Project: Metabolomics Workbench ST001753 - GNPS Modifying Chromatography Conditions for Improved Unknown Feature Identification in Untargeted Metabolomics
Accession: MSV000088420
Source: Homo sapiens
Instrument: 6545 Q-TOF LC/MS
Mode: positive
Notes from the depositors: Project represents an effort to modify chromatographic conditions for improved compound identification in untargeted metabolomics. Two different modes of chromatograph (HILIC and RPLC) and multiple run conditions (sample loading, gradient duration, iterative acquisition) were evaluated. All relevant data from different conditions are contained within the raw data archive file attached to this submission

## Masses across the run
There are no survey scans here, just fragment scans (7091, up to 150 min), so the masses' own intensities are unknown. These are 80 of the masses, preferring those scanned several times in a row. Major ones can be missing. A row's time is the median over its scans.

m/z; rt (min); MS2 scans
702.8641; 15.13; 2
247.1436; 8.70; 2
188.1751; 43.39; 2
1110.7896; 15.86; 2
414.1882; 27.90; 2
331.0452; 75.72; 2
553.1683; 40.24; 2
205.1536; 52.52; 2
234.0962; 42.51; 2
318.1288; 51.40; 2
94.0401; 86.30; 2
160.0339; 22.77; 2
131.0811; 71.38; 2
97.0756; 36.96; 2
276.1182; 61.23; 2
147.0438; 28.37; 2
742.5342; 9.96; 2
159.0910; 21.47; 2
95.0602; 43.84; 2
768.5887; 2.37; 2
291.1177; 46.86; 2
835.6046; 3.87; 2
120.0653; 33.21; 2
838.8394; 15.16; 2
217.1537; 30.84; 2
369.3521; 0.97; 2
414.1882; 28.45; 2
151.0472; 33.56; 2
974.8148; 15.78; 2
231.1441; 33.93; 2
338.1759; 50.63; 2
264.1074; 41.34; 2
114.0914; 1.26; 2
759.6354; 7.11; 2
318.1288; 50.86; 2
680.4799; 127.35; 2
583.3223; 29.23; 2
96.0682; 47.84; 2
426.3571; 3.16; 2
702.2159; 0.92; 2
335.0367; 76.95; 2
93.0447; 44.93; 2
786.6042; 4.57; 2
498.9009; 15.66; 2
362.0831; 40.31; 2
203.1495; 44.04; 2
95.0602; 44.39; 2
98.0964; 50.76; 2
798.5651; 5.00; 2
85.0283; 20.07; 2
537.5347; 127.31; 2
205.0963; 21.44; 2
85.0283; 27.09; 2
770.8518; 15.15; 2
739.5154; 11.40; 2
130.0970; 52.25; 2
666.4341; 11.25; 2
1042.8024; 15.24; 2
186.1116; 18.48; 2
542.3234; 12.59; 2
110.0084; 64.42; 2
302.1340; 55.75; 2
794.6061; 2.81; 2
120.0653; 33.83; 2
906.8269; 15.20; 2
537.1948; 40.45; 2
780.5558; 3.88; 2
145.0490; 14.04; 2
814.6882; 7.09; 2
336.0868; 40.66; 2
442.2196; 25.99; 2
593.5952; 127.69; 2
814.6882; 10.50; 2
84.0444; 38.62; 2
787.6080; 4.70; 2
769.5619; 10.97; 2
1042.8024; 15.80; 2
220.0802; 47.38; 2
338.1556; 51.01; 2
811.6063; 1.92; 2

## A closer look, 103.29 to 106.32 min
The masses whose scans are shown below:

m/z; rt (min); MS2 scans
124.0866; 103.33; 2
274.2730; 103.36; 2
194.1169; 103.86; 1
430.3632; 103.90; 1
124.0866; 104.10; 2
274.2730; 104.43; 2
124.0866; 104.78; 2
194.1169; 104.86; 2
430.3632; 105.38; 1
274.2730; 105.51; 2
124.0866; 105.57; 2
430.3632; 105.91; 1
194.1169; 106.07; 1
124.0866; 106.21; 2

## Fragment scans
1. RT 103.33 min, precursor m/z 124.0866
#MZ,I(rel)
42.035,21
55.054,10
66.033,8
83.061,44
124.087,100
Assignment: Composition C6H10N3+; not identified further. (p = 1.00).
Peaks: 42.035 C2H4N+ (loss of C4H6N2); 55.054 C4H7+ (loss of C2H3N3); 66.033 C4H4N+ (loss of C2H6N2); 83.061 C4H7N2+ (loss of C2H3N); 124.087 C6H10N3+ (precursor)

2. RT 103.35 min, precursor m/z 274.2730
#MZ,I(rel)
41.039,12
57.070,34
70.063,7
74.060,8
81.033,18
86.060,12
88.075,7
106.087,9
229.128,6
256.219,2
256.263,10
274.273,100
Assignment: Composition C16H36NO2+; not identified further. (p = 1.00). Class: Fatty Acyls.
Peaks: 41.039 C3H5+; 57.070 C4H9+; 256.263 C16H34NO+ (loss of H2O); 274.273 C16H36NO2+ (precursor)

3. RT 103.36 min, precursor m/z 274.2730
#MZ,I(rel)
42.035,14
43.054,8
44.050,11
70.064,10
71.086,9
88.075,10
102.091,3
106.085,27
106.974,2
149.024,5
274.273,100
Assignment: Composition C16H36NO2+; not identified further. (p = 1.00). Class: Organonitrogen compounds.
Peaks: 42.035 C2H4N+; 43.054 C3H7+; 44.050 C2H6N+; 70.064 C4H8N+; 71.086 C5H11+; 88.075 C4H10NO+; 102.091 C5H12NO+; 106.085 C4H12NO2+; 274.273 C16H36NO2+ (precursor)

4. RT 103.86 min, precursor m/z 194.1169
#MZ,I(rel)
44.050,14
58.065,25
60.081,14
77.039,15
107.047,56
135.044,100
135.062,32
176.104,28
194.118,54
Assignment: Composition C11H16NO2+; not identified further. (p = 1.00).
Peaks: 44.050 C2H6N+; 58.065 C3H8N+; 60.081 C3H10N+; 77.039 C6H5+; 135.044 C8H7O2+ (loss of C3H9N); 194.118 C11H16NO2+ (precursor)

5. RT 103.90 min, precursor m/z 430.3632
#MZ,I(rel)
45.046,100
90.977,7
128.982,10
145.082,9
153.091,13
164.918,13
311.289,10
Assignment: Ranked ion formulas (unconfirmed): C23H48N3O4+ 0.10.

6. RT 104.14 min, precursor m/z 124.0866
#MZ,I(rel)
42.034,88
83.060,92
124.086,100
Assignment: Composition C6H10N3+; not identified further. (p = 0.98).
Peaks: 42.034 C2H4N+ (loss of C4H6N2); 83.060 C4H7N2+ (loss of C2H3N); 124.086 C6H10N3+ (precursor)

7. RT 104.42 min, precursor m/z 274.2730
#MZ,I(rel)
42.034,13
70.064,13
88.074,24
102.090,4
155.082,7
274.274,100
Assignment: Composition C16H36NO2+; not identified further. (p = 1.00).
Peaks: 42.034 C2H4N+; 70.064 C4H8N+; 88.074 C4H10NO+; 274.274 C16H36NO2+ (precursor)

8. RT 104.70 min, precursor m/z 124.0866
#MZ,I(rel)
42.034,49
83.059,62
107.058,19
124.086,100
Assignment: Composition C6H10N3+; not identified further. (p = 1.00).
Peaks: 42.034 C2H4N+ (loss of C4H6N2); 83.059 C4H7N2+ (loss of C2H3N); 124.086 C6H10N3+ (precursor)

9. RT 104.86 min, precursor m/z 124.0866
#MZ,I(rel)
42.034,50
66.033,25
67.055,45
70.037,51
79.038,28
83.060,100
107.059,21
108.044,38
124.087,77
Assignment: Composition C6H10N3+; not identified further. (p = 1.00).
Peaks: 42.034 C2H4N+ (loss of C4H6N2); 66.033 C4H4N+ (loss of C2H6N2); 67.055 C5H7+ (loss of CH3N3); 83.060 C4H7N2+ (loss of C2H3N); 107.059 C6H7N2+ (loss of NH3); 124.087 C6H10N3+ (precursor)

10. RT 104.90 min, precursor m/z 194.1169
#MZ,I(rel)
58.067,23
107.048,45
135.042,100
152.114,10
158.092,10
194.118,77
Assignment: Best ion formula, uncertain: C11H16NO2+. The call may need more than this one scan. Some main peaks are unassigned, so the spectrum may be mixed.

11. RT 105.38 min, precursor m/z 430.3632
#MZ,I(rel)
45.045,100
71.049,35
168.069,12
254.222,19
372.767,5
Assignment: Ranked ion formulas (unconfirmed): C23H48N3O4+ 0.55. Top candidate: [M+H]+ of C23H47N3O4. Assuming C23H48N3O4+: fragment formulas: 254.222 C14H28N3O+, 71.049 C4H7O+.

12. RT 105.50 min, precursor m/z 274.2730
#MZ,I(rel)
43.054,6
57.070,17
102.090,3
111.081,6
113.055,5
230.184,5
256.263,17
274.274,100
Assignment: Composition C16H36NO2+; not identified further. (p = 1.00).
Peaks: 43.054 C3H7+; 57.070 C4H9+; 111.081 C7H11O+; 256.263 C16H34NO+ (loss of H2O); 274.274 C16H36NO2+ (precursor)

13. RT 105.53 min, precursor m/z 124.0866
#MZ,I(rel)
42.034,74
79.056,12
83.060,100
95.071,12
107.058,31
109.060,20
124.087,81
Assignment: Composition C6H10N3+; not identified further. This scan alone may not settle the call. (p = 0.97).
Peaks: 42.034 C2H4N+ (loss of C4H6N2); 83.060 C4H7N2+ (loss of C2H3N); 124.087 C6H10N3+ (precursor)

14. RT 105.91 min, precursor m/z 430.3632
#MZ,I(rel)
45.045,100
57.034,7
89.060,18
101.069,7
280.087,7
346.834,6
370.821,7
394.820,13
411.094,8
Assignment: Fragments with one fitting formula: 89.060 C4H9O2+, 57.034 C3H5O+. Often a marker: 89.060 (polyethylene glycol unit); isomers are possible. Ranked ion formulas (unconfirmed): C23H48N3O4+ 0.24.

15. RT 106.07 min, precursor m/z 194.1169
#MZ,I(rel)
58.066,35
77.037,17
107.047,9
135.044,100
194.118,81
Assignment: [M]+ of C11H16NO2; best candidate, uncertain: (4-carboxyphenyl)methyl-trimethylazanium, C[N+](C)(C)Cc1ccc(C(=O)O)cc1. (p = 0.57).
Peaks: 58.066 C3H8N+; 77.037 C6H5+; 135.044 C8H7O2+ (loss of C3H9N); 194.118 C11H16NO2+ (precursor)
Ranked candidates for C11H16NO2 [M]+: (4-carboxyphenyl)methyl-trimethylazanium, C[N+](C)(C)Cc1ccc(C(=O)O)cc1: 0.57; (3-carboxyphenyl)methyl-trimethylazanium, C[N+](C)(C)Cc1cccc(C(=O)O)c1: 0.06; none of these: 0.37

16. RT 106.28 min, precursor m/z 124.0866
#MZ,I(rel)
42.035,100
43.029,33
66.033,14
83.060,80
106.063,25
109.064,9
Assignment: Composition C6H10N3+; not identified further. (p = 1.00).
Peaks: 42.035 C2H4N+ (loss of C4H6N2); 66.033 C4H4N+ (loss of C2H6N2); 83.060 C4H7N2+ (loss of C2H3N)

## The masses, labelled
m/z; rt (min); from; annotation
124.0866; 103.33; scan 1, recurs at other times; C6H10N3+ (perhaps background, or a peak's tail)
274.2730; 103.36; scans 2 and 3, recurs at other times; C16H36NO2+ (perhaps background, or a peak's tail)
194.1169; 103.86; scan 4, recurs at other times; C11H16NO2+ (perhaps background, or a peak's tail)
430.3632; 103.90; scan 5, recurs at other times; no label (perhaps background, or a peak's tail)
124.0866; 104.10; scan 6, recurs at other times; C6H10N3+ (perhaps background, or a peak's tail)
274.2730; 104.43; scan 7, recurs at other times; C16H36NO2+ (perhaps background, or a peak's tail)
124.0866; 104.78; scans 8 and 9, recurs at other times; C6H10N3+ (perhaps background, or a peak's tail)
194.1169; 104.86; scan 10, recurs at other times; tentatively C11H16NO2+ (the spectrum may be mixed) (perhaps background, or a peak's tail)
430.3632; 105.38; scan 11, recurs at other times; no label (perhaps background, or a peak's tail)
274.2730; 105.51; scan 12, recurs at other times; C16H36NO2+ (perhaps background, or a peak's tail)
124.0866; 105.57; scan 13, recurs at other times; probably C6H10N3+ (perhaps background, or a peak's tail)
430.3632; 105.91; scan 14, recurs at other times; no label (perhaps background, or a peak's tail)
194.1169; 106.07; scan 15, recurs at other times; tentatively (4-carboxyphenyl)methyl-trimethylazanium, C11H16NO2 [M]+, usually a lab contaminant (perhaps background, or a peak's tail)
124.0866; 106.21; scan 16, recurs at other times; C6H10N3+ (perhaps background, or a peak's tail)